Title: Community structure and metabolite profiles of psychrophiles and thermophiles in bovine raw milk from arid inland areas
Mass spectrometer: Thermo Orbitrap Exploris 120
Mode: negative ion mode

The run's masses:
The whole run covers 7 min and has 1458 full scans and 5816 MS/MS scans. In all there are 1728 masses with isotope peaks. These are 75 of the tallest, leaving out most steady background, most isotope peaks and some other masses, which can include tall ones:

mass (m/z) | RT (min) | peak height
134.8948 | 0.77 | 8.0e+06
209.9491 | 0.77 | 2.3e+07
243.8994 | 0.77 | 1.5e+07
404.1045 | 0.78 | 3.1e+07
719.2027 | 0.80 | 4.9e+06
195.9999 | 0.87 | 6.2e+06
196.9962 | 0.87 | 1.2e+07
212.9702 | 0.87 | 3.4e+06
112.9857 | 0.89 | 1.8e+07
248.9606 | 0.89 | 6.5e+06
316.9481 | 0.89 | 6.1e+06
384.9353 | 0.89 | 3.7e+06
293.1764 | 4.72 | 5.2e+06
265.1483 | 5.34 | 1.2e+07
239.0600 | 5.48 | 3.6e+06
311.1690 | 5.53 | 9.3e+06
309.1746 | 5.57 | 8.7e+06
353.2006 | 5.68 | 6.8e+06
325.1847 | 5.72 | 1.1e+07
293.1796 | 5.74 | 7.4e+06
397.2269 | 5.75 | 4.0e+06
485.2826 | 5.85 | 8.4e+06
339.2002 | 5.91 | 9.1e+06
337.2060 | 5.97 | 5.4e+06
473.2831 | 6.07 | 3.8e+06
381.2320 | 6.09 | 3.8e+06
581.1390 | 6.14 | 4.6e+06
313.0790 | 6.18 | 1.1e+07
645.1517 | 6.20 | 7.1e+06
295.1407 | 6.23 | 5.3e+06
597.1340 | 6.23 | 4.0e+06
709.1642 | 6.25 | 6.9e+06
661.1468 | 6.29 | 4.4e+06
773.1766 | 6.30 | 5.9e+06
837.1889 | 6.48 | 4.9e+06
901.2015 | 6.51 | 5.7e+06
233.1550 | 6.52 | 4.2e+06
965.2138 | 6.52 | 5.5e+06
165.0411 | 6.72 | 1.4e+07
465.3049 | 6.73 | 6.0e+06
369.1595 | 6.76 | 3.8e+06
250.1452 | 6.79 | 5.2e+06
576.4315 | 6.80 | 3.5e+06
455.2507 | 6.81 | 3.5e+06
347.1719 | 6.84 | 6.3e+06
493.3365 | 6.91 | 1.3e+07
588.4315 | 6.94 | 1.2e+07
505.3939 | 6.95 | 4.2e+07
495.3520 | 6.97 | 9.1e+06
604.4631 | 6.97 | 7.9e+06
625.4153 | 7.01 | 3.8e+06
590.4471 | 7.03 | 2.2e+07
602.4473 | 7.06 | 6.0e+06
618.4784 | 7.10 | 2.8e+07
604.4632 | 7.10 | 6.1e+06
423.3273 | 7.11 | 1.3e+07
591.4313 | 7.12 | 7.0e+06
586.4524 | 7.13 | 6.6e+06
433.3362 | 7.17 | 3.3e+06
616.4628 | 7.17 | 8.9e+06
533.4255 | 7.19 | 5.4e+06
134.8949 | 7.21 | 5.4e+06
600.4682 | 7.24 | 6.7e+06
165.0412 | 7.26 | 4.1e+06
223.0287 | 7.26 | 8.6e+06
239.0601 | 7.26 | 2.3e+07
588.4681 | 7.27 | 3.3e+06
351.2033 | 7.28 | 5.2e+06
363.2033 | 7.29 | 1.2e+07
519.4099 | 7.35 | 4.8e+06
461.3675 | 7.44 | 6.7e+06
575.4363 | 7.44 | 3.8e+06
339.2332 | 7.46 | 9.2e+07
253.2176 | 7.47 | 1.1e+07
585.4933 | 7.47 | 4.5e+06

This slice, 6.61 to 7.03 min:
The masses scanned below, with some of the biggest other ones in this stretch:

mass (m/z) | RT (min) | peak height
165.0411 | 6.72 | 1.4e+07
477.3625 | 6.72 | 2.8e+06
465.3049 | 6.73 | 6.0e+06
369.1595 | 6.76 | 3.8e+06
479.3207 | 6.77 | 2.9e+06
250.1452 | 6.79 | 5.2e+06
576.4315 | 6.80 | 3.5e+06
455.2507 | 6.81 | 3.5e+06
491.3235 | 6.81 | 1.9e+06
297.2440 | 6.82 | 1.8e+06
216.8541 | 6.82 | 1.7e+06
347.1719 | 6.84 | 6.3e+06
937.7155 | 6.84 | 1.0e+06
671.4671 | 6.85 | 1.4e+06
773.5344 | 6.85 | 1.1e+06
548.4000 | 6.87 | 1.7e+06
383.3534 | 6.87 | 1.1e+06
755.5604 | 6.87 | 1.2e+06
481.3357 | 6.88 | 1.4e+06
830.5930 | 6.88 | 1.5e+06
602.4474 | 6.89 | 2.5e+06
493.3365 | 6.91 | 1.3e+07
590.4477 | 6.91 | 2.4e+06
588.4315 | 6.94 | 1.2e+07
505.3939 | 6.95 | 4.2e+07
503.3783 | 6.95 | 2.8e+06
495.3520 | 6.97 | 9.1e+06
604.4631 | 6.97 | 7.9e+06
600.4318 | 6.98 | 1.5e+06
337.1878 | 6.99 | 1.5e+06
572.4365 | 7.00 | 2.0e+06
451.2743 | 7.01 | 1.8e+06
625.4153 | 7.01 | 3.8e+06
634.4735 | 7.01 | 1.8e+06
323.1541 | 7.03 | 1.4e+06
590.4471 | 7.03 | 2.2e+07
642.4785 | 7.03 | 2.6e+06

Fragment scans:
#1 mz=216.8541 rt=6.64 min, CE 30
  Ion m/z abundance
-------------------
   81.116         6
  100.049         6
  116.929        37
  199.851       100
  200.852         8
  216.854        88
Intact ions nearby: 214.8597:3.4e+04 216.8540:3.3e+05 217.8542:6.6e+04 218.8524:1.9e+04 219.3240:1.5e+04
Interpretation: Likely inorganic or metal-containing ion. (p = 0.80)

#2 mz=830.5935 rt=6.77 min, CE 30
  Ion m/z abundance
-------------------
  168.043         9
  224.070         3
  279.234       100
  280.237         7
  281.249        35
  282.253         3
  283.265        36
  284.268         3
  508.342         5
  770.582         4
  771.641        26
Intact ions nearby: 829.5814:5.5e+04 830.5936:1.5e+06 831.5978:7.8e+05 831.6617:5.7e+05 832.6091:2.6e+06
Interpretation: C45H85NO10P-; most likely C44H84NO8P as [M+HCOO]-. No structure assigned. (p = 0.98). Class: Glycerophospholipids.
Fragment ions: 168.043: C4H11NO4P-; 279.234: C18H31O2-; 281.249: C18H33O2-; 283.265: C18H35O2-; 508.342: C25H51NO7P-

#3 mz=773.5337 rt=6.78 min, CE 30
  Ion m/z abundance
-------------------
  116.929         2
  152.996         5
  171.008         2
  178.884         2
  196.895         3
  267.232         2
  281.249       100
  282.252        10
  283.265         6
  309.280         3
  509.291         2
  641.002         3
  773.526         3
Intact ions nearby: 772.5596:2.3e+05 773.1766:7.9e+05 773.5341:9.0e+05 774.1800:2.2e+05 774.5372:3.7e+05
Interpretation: C42H78O10P-; most likely C42H79O10P as [M-H]-. No structure assigned. (p = 0.90) Class: Glycerophospholipids. The spectrum may be mixed.
Fragment ions: 152.996: C3H6O5P-; 281.249: C18H33O2-; 283.265: C18H35O2-

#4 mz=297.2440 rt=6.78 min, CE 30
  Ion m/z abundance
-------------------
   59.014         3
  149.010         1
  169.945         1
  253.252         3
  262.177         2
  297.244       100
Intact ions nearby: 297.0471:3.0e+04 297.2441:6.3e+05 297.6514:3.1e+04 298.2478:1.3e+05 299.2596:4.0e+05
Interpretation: Ion formula C18H33O3-; adduct and structure open.

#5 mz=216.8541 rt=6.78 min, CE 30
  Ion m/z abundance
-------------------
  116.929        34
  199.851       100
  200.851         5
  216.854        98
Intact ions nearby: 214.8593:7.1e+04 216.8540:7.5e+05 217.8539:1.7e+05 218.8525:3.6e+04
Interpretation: Likely inorganic or metal-containing ion. (p = 0.80)

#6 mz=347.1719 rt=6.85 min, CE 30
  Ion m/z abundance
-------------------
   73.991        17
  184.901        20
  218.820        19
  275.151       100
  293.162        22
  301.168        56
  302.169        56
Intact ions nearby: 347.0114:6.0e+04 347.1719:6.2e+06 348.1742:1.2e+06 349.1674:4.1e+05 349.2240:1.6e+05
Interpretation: Tentative composition C16H27O8-. (p = 0.58).
Fragment ions: 275.151: C13H23O6-; 293.162: C13H25O7-; 301.168: C15H25O6-

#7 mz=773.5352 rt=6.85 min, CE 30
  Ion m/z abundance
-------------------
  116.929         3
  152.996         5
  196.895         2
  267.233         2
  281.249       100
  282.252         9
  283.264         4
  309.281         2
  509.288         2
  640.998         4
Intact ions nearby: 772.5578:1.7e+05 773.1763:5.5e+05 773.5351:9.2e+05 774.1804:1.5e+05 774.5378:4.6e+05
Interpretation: Lipid: PG 18:1_18:1 (C42H79O10P, [M-H]-).
Fragment ions: 152.996: C3H6O5P-; 281.249: C18H33O2-; 283.264: C18H35O2-

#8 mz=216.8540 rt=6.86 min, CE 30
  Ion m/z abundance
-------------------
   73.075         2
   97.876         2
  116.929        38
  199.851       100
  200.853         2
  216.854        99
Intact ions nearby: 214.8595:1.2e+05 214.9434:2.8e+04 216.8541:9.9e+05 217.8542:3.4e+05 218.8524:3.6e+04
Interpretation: Likely inorganic or metal-containing ion. (p = 0.80)

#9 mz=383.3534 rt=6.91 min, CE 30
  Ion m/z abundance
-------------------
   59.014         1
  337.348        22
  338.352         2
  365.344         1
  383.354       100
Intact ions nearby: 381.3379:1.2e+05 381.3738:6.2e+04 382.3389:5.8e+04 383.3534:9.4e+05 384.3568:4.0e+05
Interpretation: Ion formula C24H47O3-; adduct and structure open. (p = 1.00). Class: Fatty Acyls.
Fragment ions: 59.014: C2H3O2-; 337.348: C23H45O-; 383.354: C24H47O3- precursor

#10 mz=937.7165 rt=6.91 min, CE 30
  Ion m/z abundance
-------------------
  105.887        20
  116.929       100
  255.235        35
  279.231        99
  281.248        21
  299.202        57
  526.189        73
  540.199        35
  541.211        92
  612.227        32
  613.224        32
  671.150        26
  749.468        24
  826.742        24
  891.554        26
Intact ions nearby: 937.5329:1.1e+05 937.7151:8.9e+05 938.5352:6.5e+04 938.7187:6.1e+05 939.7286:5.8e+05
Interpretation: Tentative composition C58H97O9-. Some main peaks are unassigned, so the spectrum may be mixed.

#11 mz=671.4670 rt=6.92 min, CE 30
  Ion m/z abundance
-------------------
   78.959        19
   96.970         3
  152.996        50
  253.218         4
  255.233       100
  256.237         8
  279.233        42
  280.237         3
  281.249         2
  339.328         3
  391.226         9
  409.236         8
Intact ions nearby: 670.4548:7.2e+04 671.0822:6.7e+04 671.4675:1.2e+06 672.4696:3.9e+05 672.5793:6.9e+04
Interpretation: phosphatidic acid; PA 16:0_18:2; C37H69O8P; [M-H]-.
Fragment ions: 78.959: O3P-; 152.996: C3H6O5P-; 255.233: C16H31O2-; 279.233: C18H31O2-; 391.226: C19H36O6P-; 409.236: C19H38O7P-

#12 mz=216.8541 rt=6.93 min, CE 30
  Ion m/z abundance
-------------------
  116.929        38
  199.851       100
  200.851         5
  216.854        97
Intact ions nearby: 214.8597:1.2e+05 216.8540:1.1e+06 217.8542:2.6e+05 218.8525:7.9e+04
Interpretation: Likely inorganic or metal-containing ion. (p = 0.80)

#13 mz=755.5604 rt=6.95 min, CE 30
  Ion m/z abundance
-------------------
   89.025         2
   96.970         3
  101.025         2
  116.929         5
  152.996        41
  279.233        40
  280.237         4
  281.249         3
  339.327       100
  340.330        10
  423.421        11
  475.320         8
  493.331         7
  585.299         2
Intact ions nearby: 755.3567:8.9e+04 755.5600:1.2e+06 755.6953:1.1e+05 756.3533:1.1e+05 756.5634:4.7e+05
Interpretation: The fragments point to phosphatidic acid: PA 18:2_22:0, C43H81O8P, [M-H]-.
Fragment ions: 152.996: C3H6O5P-; 279.233: C18H31O2-; 339.327: C22H43O2-; 423.421: C28H55O2-; 475.320: C25H48O6P-; 493.331: C25H50O7P-

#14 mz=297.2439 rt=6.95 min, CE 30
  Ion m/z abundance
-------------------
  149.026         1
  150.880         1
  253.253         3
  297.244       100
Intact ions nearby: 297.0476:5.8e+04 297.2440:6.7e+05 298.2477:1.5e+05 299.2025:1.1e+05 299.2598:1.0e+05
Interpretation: C18H33O3-; most likely C18H34O3 as [M-H]-. No structure assigned. (p = 0.83).
Chance of each structure for C18H34O3 [M-H]-: 10-Oxooctadecanoic acid, CCCCCCCCC(=O)CCCCCCCCC(=O)O: 0.28; 12-Oxooctadecanoic acid, CCCCCCC(=O)CCCCCCCCCCC(=O)O: 0.06; 3-oxooctadecanoic acid, CCCCCCCCCCCCCCCC(=O)CC(=O)O: 0.04; something else: 0.62
Fragment ions: 253.253: C17H33O-; 297.244: C18H33O3- precursor

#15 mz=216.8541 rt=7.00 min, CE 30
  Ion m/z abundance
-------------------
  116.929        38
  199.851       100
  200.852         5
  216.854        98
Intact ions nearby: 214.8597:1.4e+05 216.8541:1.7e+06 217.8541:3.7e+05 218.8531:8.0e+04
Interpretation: Likely inorganic or metal-containing ion. (p = 0.80)

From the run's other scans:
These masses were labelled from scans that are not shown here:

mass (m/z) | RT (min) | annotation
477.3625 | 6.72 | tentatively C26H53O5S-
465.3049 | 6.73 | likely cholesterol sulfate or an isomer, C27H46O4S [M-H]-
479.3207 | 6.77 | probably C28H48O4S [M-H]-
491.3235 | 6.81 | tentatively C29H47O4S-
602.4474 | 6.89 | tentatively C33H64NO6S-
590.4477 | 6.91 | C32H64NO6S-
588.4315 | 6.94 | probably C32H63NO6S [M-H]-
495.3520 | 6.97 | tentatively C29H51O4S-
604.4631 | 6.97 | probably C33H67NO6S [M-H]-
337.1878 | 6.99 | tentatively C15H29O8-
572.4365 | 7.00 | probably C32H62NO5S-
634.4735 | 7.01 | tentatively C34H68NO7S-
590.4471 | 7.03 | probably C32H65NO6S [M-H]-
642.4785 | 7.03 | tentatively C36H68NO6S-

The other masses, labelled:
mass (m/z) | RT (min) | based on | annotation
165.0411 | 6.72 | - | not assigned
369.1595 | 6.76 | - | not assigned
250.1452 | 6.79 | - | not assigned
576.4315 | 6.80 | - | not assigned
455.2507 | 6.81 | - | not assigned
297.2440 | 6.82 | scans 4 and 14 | probably C18H34O3 [M-H]-
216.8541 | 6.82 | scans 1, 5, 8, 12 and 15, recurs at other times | probably an inorganic or metal-containing ion (perhaps background, or a peak's tail)
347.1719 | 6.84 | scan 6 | tentatively C16H27O8-
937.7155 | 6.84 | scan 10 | tentatively C58H97O9- (the spectrum may be mixed)
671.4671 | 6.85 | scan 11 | PA 16:0_18:2, C37H69O8P [M-H]-
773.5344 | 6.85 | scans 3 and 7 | PG 18:1_18:1 or its isomer BMP, C42H79O10P [M-H]-
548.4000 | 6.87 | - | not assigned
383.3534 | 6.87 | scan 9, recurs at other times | C24H47O3- (perhaps background, or a peak's tail)
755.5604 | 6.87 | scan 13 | PA 18:2_22:0, C43H81O8P [M-H]-
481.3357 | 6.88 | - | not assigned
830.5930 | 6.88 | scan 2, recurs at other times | probably C44H84NO8P [M+HCOO]- (perhaps background, or a peak's tail)
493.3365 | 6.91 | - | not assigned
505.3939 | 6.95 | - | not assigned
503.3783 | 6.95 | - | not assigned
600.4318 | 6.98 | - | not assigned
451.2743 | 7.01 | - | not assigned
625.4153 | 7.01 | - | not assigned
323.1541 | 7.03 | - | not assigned